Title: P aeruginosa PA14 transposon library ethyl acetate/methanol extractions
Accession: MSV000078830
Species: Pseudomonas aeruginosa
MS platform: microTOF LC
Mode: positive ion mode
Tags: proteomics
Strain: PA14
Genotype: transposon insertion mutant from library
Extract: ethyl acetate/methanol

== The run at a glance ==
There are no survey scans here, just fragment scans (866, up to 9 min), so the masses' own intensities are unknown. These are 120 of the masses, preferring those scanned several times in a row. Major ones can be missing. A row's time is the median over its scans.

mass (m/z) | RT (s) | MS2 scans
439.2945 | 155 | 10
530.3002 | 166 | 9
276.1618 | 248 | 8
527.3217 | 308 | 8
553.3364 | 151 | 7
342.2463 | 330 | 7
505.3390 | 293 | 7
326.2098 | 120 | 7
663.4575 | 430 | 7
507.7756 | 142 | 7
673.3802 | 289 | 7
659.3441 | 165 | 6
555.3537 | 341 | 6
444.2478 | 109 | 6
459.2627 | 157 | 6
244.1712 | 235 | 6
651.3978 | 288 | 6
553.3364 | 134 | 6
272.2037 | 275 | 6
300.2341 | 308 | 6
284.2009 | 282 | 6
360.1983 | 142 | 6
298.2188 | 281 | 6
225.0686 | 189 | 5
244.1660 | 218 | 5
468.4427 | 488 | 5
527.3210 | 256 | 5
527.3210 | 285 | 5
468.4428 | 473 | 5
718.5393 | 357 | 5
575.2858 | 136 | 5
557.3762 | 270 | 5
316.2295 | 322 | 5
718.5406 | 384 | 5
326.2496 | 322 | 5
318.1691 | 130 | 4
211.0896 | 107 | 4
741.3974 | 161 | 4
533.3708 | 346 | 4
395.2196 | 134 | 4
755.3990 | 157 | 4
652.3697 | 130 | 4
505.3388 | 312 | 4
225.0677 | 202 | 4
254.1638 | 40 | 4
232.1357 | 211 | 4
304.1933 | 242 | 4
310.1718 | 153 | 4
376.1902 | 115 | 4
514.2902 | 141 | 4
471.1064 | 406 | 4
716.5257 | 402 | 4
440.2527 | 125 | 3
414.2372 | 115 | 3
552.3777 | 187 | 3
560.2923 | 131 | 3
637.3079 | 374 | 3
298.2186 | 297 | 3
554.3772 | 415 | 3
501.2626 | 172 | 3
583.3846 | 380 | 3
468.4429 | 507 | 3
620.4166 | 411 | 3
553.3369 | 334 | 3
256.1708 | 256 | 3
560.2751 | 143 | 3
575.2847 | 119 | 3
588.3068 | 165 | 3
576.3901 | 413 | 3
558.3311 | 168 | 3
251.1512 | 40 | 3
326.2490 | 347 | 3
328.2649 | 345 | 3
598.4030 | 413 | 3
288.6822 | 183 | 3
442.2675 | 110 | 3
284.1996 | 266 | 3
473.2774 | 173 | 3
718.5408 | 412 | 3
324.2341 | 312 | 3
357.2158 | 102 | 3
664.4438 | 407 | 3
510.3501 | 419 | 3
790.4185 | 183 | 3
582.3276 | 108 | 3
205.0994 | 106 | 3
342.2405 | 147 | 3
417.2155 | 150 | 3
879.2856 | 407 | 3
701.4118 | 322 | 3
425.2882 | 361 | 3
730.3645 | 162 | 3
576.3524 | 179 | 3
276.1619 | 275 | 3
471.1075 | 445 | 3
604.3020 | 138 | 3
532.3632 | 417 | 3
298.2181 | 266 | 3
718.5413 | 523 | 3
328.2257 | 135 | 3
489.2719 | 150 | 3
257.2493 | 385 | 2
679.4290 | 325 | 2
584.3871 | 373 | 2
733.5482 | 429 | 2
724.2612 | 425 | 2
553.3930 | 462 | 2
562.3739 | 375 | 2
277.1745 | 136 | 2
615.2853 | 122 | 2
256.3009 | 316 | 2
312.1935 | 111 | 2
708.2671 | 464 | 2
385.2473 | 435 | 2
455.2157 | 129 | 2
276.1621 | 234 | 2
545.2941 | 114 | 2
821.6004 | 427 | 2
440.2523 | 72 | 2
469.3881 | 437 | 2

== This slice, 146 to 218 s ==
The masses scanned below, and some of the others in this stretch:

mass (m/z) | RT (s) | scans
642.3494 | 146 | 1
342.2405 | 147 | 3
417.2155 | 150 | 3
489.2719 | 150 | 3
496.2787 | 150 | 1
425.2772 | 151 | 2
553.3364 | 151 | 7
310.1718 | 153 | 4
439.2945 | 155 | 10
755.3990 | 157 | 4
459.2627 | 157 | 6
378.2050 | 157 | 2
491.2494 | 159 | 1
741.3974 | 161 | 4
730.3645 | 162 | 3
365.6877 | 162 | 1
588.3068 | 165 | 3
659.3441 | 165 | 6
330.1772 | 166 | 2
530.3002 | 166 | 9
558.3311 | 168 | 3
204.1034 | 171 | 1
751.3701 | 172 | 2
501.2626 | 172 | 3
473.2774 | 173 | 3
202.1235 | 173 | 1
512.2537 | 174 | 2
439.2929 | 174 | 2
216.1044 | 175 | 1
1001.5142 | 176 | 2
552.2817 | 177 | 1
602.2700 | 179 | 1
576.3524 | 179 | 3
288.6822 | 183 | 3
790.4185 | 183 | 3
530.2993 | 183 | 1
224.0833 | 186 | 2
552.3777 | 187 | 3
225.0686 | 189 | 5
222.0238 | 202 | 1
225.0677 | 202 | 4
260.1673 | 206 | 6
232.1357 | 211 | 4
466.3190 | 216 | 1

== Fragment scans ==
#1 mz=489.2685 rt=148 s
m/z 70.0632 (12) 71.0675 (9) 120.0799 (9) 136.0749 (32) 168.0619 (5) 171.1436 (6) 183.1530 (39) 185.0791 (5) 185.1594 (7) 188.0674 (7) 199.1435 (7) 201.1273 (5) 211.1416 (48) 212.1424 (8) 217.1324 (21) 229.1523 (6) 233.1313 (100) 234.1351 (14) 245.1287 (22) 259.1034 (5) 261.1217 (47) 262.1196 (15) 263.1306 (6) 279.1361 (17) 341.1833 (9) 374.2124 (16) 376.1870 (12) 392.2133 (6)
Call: [M+H]+ of C25H36N4O6; a weak lead is CC(C)CC(N)C(=O)N1CCCC1C(=O)NC(Cc1ccc(O)cc1)C(=O)N1CCCC1C(=O)O or something close to it. Likely class: Polypeptides.
Ranked candidates for C25H36N4O6 [M+H]+:
  CC(C)CC(N)C(=O)N1CCCC1C(=O)NC(Cc1ccc(O)cc1)C(=O)N1CCCC1C(=O)O: 38%
  CCC(C)C(N)C(=O)N1CCCC1C(=O)NC(Cc1ccc(O)cc1)C(=O)N1CCCC1C(=O)O (in silico): 6%
  other: 56%
Annotated peaks:
  392.2133: C20H30N3O5+ loss of C5H7NO
  259.1034: C9H15N4O5+
  245.1287: C14H17N2O2+
  233.1313: C18H17+
  229.1523: C11H21N2O3+
  217.1324: C13H17N2O+
  201.1273: C14H17O+
  199.1435: C10H19N2O2+
  188.0674: C6H10N3O4+
  168.0619: C3H10N3O5+
  136.0749: C8H10NO+
  120.0799: C8H10N+

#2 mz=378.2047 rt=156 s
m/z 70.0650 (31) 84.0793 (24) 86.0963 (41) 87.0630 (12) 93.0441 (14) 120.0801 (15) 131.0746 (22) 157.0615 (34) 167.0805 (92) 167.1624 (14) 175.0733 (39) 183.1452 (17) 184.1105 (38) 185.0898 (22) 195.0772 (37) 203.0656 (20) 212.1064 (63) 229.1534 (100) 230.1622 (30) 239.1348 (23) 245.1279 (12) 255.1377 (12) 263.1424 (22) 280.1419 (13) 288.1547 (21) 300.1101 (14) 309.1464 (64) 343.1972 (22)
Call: Best ion formula, uncertain: C19H28N3O5+. This scan alone may not settle the call.
Annotated peaks:
  309.1464: C15H21N2O5+ loss of C4H7N
  288.1547: C12H22N3O5+ loss of C7H6
  255.1377: C17H19O2+
  245.1279: C14H17N2O2+
  229.1534: C11H21N2O3+
  212.1064: C14H14NO+
  203.0656: C7H11N2O5+
  195.0772: C9H11N2O3+
  184.1105: C13H14N+
  167.0805: C8H11N2O2+
  157.0615: C6H9N2O3+
  120.0801: C8H10N+
  93.0441: C5H5N2+
  86.0963: C5H12N+
  84.0793: C5H10N+
  70.0650: C4H8N+

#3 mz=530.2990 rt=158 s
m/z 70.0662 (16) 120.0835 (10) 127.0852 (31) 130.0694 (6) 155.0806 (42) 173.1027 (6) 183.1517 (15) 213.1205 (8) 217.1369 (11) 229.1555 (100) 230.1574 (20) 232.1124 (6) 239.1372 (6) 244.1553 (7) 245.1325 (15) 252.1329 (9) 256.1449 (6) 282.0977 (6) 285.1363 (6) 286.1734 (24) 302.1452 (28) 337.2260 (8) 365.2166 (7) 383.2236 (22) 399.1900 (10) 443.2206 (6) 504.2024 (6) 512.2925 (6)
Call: Best ion formula, uncertain: C27H40N5O6+.
Ranked candidates for C27H39N5O6 [M+H]+:
  CCC(C)C(NC(=O)C1CCCN1C(=O)C(Cc1ccccc1)NC(=O)C1CCCN1C(=O)CN)C(=O)O: 7%
  CC(C)CC(NC(=O)C1CCCN1C(=O)CNC(=O)C(Cc1ccccc1)NC(=O)C1CCCN1)C(=O)O (in silico): 6%
  CC(C)CC(NC(=O)C1CCCN1C(=O)C(Cc1ccccc1)NC(=O)C1CCCN1C(=O)CN)C(=O)O: 5%
  other: 82%
Annotated peaks:
  512.2925: C27H38N5O5+ loss of H2O
  399.1900: C22H27N2O5+
  365.2166: C18H29N4O4+
  302.1452: C11H20N5O5+
  256.1449: C15H18N3O+
  245.1325: C19H17+
  232.1124: C17H14N+
  229.1555: C11H21N2O3+
  213.1205: C5H17N4O5+
  173.1027: C6H13N4O2+
  155.0806: C7H11N2O2+
  70.0662: C4H8N+

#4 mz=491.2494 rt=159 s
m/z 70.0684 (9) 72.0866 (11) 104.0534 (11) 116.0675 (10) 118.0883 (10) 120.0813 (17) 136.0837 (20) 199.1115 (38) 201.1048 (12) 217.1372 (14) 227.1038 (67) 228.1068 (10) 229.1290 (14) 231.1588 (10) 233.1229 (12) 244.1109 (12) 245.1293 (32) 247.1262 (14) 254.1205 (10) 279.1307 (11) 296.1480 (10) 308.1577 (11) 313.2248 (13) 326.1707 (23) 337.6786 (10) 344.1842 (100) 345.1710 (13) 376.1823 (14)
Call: Best ion formula, uncertain: C24H35N4O7+.
Annotated peaks:
  376.1823: C19H26N3O5+
  326.1707: C15H24N3O5+
  247.1262: C10H19N2O5+
  245.1293: C14H17N2O2+
  244.1109: C18H14N+
  233.1229: C8H17N4O4+
  229.1290: C9H17N4O3+
  227.1038: C10H15N2O4+
  199.1115: C14H15O+
  120.0813: C8H10N+

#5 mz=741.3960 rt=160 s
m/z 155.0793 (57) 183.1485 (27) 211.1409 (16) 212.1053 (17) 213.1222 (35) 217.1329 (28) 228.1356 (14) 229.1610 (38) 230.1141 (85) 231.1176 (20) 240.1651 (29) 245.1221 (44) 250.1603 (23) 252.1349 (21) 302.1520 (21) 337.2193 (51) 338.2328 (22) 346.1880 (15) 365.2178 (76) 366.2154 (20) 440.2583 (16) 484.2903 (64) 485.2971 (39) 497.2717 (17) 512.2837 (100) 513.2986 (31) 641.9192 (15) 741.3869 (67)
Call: [M+H]+ of C36H52N8O9; a weak lead is CCC(C)C(NC(=O)C1CCCN1C(=O)CNC(=O)C1CCCN1C(=O)C(N)Cc1ccccc1)C(=O)N1CCCC1C(=O)NC(CC(N)=O)C(=O)O or something close to it.
Annotated peaks:
  741.3869: precursor
  252.1349: C12H18N3O3+
  240.1651: C7H22N5O4+
  229.1610: C16H21O+
  217.1329: C13H17N2O+
  183.1485: C10H19N2O+

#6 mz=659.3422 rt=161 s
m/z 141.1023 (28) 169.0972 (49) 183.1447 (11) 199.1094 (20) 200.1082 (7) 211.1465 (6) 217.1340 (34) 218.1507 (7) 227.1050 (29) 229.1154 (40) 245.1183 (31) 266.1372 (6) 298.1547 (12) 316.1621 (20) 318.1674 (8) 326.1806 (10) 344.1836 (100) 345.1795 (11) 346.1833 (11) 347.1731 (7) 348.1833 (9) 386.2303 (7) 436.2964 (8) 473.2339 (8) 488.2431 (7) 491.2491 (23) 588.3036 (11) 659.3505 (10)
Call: Ion C32H47N6O9+, likely [M+H]+ of C32H46N6O9; structure open. Likely class: Carboxylic acids and derivatives. This scan alone may not settle the call.
Ranked candidates for C32H46N6O9 [M+H]+:
  CC(N)C(=O)N1CCCC1C(=O)NC(Cc1ccccc1)C(=O)N1CCCC1C(=O)NC(CCC(=O)O)C(=O)NC(C(=O)O)C(C)C (in silico): 20%
  other: 80%
Annotated peaks:
  588.3036: C29H42N5O8+ loss of C3H5NO
  298.1547: C17H20N3O2+
  229.1154: C5H17N4O6+
  218.1507: C9H20N3O3+
  217.1340: C13H17N2O+
  200.1082: C13H14NO+
  169.0972: C8H13N2O2+
  141.1023: C7H13N2O+

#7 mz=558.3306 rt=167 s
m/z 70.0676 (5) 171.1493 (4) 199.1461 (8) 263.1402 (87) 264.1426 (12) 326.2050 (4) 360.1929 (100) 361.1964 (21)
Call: [M+H]+ of C29H43N5O6; probably CC(C)C(N)C(=O)NC(C(=O)N1CCCC1C(=O)N1CCCC1C(=O)NC(Cc1ccccc1)C(=O)O)C(C)C or a near isomer. Likely class: Polypeptides.
Annotated peaks:
  360.1929: C19H26N3O4+
  171.1493: C9H19N2O+

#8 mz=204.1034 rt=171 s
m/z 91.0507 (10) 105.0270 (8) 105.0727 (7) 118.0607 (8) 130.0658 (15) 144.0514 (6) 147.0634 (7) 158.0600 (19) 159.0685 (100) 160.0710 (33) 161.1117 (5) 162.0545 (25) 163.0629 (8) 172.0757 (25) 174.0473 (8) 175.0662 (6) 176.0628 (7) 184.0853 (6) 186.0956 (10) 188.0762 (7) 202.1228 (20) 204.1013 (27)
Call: Ion C12H14NO2+, likely [M+H]+ of C12H13NO2; structure open. This scan alone may not settle the call.
Annotated peaks:
  204.1013: precursor
  172.0757: C11H10NO+ loss of CH4O
  162.0545: C9H8NO2+ loss of C3H6
  158.0600: C10H8NO+ loss of C2H6O
  130.0658: C9H8N+ loss of C3H6O2

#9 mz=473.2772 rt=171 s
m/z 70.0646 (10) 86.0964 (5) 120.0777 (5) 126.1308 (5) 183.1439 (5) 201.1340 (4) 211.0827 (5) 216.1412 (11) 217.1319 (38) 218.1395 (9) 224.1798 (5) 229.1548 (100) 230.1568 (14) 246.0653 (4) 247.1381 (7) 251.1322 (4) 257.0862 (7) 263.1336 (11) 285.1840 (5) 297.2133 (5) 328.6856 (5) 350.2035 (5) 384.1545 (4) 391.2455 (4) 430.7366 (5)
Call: Ion C25H37N4O5+, likely [M+H]+ of C25H36N4O5; structure open. Likely class: Polypeptides. This scan alone may not settle the call.
Ranked candidates for C25H36N4O5 [M+H]+:
  CCC(C)C(NC(=O)C1CCCN1C(=O)C(Cc1ccccc1)NC(=O)C1CCCN1)C(=O)O (in silico): 15%
  CC(C)CC(NC(=O)C1CCCN1C(=O)C(Cc1ccccc1)NC(=O)C1CCCN1)C(=O)O (in silico): 3%
  other: 82%
Annotated peaks:
  350.2035: C18H28N3O4+
  297.2133: C11H29N4O5+
  263.1336: C9H19N4O5+
  257.0862: C9H13N4O5+
  251.1322: C8H19N4O5+
  247.1381: C9H19N4O4+
  246.0653: C15H8N3O+
  229.1548: C11H21N2O3+
  218.1395: C10H20NO4+
  211.0827: C8H11N4O3+
  201.1340: C8H17N4O2+
  120.0777: C3H10N3O2+
  86.0964: C5H12N+
  70.0646: C4H8N+

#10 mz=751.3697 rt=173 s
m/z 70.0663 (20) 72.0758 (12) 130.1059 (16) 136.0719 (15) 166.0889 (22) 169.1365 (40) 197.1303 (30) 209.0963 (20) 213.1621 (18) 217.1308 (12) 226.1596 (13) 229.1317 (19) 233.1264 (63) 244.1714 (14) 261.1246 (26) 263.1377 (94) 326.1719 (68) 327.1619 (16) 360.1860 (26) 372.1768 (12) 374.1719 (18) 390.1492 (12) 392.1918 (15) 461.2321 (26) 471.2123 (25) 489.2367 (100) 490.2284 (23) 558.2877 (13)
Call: [M+H]+ of C38H50N6O10; a weak lead is CC(C)C(NC(=O)C1CCCN1C(=O)C(N)Cc1ccc(O)cc1)C(=O)NC(CCC(=O)O)C(=O)N1CCCC1C(=O)NC(Cc1ccccc1)C(=O)O or something close to it. This scan alone may not settle the call.
Annotated peaks:
  244.1714: C16H22NO+
  226.1596: C16H20N+
  209.0963: C15H13O+
  136.0719: C3H10N3O3+
  70.0663: C4H8N+

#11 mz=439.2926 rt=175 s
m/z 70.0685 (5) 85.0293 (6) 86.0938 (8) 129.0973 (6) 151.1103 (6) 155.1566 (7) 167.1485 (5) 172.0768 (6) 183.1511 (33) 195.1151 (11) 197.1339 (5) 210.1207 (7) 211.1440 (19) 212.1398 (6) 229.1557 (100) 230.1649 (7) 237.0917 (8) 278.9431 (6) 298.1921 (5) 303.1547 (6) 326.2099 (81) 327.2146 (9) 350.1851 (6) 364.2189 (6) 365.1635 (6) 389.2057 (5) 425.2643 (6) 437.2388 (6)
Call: Best ion formula, uncertain: C22H39N4O5+.
Ranked candidates for C22H38N4O5 [M+H]+:
  CC(C)CC(N)C(=O)N1CCCC1C(=O)N1CCCC1C(=O)NC(CC(C)C)C(=O)O: 7%
  CCC(C)C(N)C(=O)N1CCCC1C(=O)N1CCCC1C(=O)NC(C(=O)O)C(C)CC (in silico): 4%
  other: 89%
Annotated peaks:
  364.2189: C19H30N3O4+ loss of C3H9NO
  237.0917: C16H13O2+
  230.1649: C14H20N3+
  229.1557: C11H21N2O3+
  212.1398: C10H18N3O2+
  211.1440: C11H19N2O2+
  197.1339: C15H17+
  195.1151: C15H15+
  183.1511: C10H19N2O+
  172.0768: C11H10NO+
  85.0293: C4H5O2+

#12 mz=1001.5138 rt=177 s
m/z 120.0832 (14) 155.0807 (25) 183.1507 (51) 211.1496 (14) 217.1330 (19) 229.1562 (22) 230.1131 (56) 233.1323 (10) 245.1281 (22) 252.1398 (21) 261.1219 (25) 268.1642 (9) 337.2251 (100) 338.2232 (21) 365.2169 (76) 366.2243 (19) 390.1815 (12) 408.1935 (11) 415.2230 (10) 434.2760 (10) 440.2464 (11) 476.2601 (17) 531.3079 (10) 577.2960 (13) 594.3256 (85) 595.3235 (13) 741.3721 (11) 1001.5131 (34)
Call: [M+H]+ of C50H68N10O12; a weak lead is CCC(C)C(NC(=O)C1CCCN1C(=O)CNC(=O)C1CCCN1C(=O)C(Cc1ccccc1)NC(=O)C1CCCN1C(=O)C(N)Cc1ccc(O)cc1)C(=O)N1CCCC1C(=O)NC(CC(N)=O)C(=O)O or something close to it. Likely class: Carboxylic acids and derivatives.
Ranked candidates for C50H68N10O12 [M+H]+:
  CCC(C)C(NC(=O)C1CCCN1C(=O)CNC(=O)C1CCCN1C(=O)C(Cc1ccccc1)NC(=O)C1CCCN1C(=O)C(N)Cc1ccc(O)cc1)C(=O)N1CCCC1C(=O)NC(CC(N)=O)C(=O)O: 38%
  other: 62%
Annotated peaks:
  1001.5131: precursor
  233.1323: C18H17+
  217.1330: C13H17N2O+
  183.1507: C10H19N2O+
  155.0807: C7H11N2O2+

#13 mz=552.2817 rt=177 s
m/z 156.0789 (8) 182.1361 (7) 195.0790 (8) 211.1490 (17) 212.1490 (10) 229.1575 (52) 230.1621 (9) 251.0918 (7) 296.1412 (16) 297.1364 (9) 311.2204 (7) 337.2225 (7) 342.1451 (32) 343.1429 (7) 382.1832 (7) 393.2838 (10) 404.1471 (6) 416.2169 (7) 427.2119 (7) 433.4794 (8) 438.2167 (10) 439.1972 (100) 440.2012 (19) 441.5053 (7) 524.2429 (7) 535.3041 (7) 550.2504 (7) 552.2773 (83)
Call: Ion C27H39N5NaO6+, likely [M+Na]+ of C27H39N5O6; structure open. Another ion of the same compound would help confirm this.
Annotated peaks:
  552.2773: precursor
  524.2429: C25H35N5NaO6+ loss of C2H4
  404.1471: C22H23NNaO5+
  211.1490: C16H19+
  182.1361: C6H17N5Na+

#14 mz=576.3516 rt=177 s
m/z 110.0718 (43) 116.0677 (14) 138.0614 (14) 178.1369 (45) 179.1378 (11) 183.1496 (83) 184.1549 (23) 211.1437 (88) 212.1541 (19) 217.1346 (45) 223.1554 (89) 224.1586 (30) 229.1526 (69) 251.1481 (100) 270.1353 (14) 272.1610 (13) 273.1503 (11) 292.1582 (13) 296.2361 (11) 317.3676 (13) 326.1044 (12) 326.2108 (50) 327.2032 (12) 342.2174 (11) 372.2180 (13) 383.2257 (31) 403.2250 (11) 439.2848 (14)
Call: Ion C28H46N7O6+, likely [M+H]+ of C28H45N7O6; structure open. Likely class: Polypeptides.
Ranked candidates for C28H45N7O6 [M+H]+:
  CC(C)CC(NC(=O)C1CCCN1C(=O)C(CC(C)C)NC(=O)C(N)Cc1cnc[nH]1)C(=O)N1CCCC1C(=O)O: 18%
  CCC(C)C(NC(=O)C(N)Cc1cnc[nH]1)C(=O)N1CCCC1C(=O)NC(CC(C)C)C(=O)N1CCCC1C(=O)O (in silico): 7%
  CCC(C)C(NC(=O)C1CCCN1C(=O)C(NC(=O)C(N)Cc1cnc[nH]1)C(C)CC)C(=O)N1CCCC1C(=O)O (in silico): 5%
  CC(C)CC(N)C(=O)NC(Cc1cnc[nH]1)C(=O)N1CCCC1C(=O)NC(CC(C)C)C(=O)N1CCCC1C(=O)O (in silico): 3%
  other: 67%
Annotated peaks:
  229.1526: C11H21N2O3+
  217.1346: C13H17N2O+
  211.1437: C11H19N2O2+
  183.1496: C10H19N2O+
  110.0718: C5H8N3+

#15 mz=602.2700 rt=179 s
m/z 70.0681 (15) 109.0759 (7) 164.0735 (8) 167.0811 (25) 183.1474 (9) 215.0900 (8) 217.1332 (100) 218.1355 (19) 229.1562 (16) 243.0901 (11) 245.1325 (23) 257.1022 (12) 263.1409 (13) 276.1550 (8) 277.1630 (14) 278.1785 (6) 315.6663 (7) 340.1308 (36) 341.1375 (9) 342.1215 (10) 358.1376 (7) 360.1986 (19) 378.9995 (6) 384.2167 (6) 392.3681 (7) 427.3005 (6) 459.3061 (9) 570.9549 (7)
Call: Ion C29H40N5O7S+, likely [M+H]+ of C29H39N5O7S; structure open. This scan alone may not settle the call.
Ranked candidates for C29H39N5O7S [M+H]+:
  CSCCC(NC(=O)C1CCC(=O)N1)C(=O)N1CCCC1C(=O)NC(Cc1ccccc1)C(=O)N1CCCC1C(=O)O (in silico): 18%
  other: 82%
Annotated peaks:
  427.3005: C26H39N2O3+
  278.1785: C13H28NO3S+
  217.1332: C13H17N2O+
  167.0811: C8H11N2O2+
  164.0735: C6H14NO2S+
  109.0759: C6H9N2+

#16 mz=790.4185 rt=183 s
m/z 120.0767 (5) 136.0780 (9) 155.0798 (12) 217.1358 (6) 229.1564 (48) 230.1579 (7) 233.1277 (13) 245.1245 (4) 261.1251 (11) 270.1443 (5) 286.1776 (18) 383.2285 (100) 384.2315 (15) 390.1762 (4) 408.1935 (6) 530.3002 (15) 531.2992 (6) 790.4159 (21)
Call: [M+H]+ of C41H55N7O9; a weak lead is CCC(C)C(NC(=O)C1CCCN1C(=O)CNC(=O)C1CCCN1C(=O)C(Cc1ccccc1)NC(=O)C1CCCN1C(=O)C(N)Cc1ccc(O)cc1)C(=O)O or something close to it.
Annotated peaks:
  790.4159: precursor
  245.1245: C9H17N4O4+
  233.1277: C13H17N2O2+
  217.1358: C13H17N2O+
  120.0767: C3H10N3O2+

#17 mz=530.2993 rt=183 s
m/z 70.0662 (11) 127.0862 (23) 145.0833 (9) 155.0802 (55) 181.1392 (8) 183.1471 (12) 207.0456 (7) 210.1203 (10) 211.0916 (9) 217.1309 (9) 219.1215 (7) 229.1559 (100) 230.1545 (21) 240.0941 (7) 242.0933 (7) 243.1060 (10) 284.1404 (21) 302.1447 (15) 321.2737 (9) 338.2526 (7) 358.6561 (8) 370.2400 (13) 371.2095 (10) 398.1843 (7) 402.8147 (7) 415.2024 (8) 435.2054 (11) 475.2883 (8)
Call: Best ion formula, uncertain: C27H40N5O6+.
Ranked candidates for C27H39N5O6 [M+H]+:
  CCC(C)C(NC(=O)C1CCCN1C(=O)C(Cc1ccccc1)NC(=O)C1CCCN1C(=O)CN)C(=O)O: 22%
  CC=C(NC(=O)C(C)N)C(=O)NC(Cc1ccccc1)C(=O)N1CCCC1C(=O)NC(CC(C)C)C(=O)O (in silico): 3%
  CCC(C)C(NC(=O)C1CCCN1C(=O)C(Cc1ccccc1)NC(=O)CNC(=O)C1CCCN1)C(=O)O (in silico): 3%
  other: 72%
Annotated peaks:
  475.2883: C25H39N4O5+ loss of C2HNO
  435.2054: C24H27N4O4+
  370.2400: C23H32NO3+
  302.1447: C11H20N5O5+
  243.1060: C9H15N4O4+
  242.0933: C13H12N3O2+
  240.0941: C5H14N5O6+
  230.1545: C15H20NO+
  211.0916: C6H15N2O6+
  210.1203: C5H16N5O4+
  127.0862: C6H11N2O+
  70.0662: C4H8N+

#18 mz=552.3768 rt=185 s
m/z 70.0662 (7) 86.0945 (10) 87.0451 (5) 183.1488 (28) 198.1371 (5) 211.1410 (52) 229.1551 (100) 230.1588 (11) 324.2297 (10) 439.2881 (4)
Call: Ion C28H50N5O6+, likely [M+H]+ of C28H49N5O6; structure open.
Ranked candidates for C28H49N5O6 [M+H]+:
  CC(C)CC(N)C(=O)N1CCCC1C(=O)NC(CC(C)C)C(=O)N1CCCC1C(=O)NC(CC(C)C)C(=O)O: 15%
  CCC(C)C(N)C(=O)N1CCCC1C(=O)NC(C(=O)N1CCCC1C(=O)NC(C(=O)O)C(C)CC)C(C)CC (in silico): 3%
  other: 82%
Annotated peaks:
  439.2881: C22H39N4O5+
  324.2297: C17H30N3O3+
  229.1551: C11H21N2O3+
  211.1410: C6H19N4O4+
  183.1488: C10H19N2O+
  87.0451: C4H7O2+
  86.0945: C5H12N+
  70.0662: C4H8N+

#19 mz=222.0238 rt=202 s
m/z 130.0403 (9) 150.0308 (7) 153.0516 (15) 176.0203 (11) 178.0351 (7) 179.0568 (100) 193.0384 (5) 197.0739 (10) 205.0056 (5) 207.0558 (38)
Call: Best ion formula, uncertain: C10H8NO3S+. This scan alone may not settle the call. Some main peaks are unassigned, so the spectrum may be mixed.

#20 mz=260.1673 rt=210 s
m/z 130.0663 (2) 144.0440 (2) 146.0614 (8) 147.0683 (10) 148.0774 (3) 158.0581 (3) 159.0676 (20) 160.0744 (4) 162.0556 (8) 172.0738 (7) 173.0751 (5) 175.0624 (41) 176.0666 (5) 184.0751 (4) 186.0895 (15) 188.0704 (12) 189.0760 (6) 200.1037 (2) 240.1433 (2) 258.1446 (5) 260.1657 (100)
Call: Likely calcium adduct ion: CaC15H26N+.

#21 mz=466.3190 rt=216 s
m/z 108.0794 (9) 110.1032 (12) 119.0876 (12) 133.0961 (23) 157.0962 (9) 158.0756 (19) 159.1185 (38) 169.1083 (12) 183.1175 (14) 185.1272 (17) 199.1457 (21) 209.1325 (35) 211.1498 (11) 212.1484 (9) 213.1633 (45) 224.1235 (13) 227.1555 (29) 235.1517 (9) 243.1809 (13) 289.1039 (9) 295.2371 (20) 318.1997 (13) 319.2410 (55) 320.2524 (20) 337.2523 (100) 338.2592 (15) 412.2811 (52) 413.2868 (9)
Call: Ion C26H44NO6+, likely [M+NH4]+ of C26H40O6; structure open. Likely class: Steroids and steroid derivatives.
Annotated peaks:
  337.2523: C24H33O+
  319.2410: C24H31+
  235.1517: C11H23O5+
  213.1633: C16H21+
  211.1498: C16H19+
  209.1325: C16H17+
  199.1457: C15H19+
  183.1175: C14H15+
  159.1185: C12H15+

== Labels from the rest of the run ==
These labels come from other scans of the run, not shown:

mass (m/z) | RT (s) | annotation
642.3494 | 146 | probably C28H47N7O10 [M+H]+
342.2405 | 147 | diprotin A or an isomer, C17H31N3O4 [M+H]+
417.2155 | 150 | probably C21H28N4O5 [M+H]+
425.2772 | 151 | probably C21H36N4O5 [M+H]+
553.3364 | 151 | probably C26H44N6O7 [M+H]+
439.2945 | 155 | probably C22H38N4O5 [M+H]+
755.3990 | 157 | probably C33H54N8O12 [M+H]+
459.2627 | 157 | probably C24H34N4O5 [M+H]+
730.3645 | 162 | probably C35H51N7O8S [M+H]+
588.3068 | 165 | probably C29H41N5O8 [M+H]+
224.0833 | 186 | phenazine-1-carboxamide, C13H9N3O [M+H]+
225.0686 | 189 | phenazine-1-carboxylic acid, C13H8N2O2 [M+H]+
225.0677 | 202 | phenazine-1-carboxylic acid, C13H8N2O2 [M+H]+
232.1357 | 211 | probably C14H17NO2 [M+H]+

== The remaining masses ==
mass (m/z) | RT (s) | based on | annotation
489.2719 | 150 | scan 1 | tentatively CC(C)CC(N)C(=O)N1CCCC1C(=O)NC(Cc1ccc(O)cc1)C(=O)N1CCCC1C(=O)O or an isomer, C25H36N4O6 [M+H]+
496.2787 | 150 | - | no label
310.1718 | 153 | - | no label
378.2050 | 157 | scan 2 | tentatively C19H28N3O5+
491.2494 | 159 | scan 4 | tentatively C24H35N4O7+
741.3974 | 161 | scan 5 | tentatively CCC(C)C(NC(=O)C1CCCN1C(=O)CNC(=O)C1CCCN1C(=O)C(N)Cc1ccccc1)C(=O)N1CCCC1C(=O)NC(CC(N)=O)C(=O)O or an isomer, C36H52N8O9 [M+H]+
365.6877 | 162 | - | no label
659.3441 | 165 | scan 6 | probably C32H46N6O9 [M+H]+
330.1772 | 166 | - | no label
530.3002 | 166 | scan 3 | tentatively C27H40N5O6+
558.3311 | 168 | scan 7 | likely CC(C)C(N)C(=O)NC(C(=O)N1CCCC1C(=O)N1CCCC1C(=O)NC(Cc1ccccc1)C(=O)O)C(C)C or an isomer, C29H43N5O6 [M+H]+
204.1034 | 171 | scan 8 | probably C12H13NO2 [M+H]+
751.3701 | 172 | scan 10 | tentatively CC(C)C(NC(=O)C1CCCN1C(=O)C(N)Cc1ccc(O)cc1)C(=O)NC(CCC(=O)O)C(=O)N1CCCC1C(=O)NC(Cc1ccccc1)C(=O)O or an isomer, C38H50N6O10 [M+H]+
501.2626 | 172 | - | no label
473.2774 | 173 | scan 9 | probably C25H36N4O5 [M+H]+
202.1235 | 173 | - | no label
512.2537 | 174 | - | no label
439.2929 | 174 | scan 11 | tentatively C22H39N4O5+
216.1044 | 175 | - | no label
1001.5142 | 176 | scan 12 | tentatively CCC(C)C(NC(=O)C1CCCN1C(=O)CNC(=O)C1CCCN1C(=O)C(Cc1ccccc1)NC(=O)C1CCCN1C(=O)C(N)Cc1ccc(O)cc1)C(=O)N1CCCC1C(=O)NC(CC(N)=O)C(=O)O or an isomer, C50H68N10O12 [M+H]+
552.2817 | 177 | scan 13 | probably C27H39N5O6 [M+Na]+
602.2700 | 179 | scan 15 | probably C29H39N5O7S [M+H]+
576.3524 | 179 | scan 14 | probably C28H45N7O6 [M+H]+
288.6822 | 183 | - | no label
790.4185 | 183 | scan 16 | tentatively CCC(C)C(NC(=O)C1CCCN1C(=O)CNC(=O)C1CCCN1C(=O)C(Cc1ccccc1)NC(=O)C1CCCN1C(=O)C(N)Cc1ccc(O)cc1)C(=O)O or an isomer, C41H55N7O9 [M+H]+
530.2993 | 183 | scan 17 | tentatively C27H40N5O6+
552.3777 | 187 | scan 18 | probably C28H49N5O6 [M+H]+
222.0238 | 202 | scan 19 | tentatively C10H8NO3S+ (the spectrum may be mixed)
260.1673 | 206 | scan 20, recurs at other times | probably a calcium adduct ion (perhaps background, or a peak's tail)
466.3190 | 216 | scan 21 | probably C26H40O6 [M+NH4]+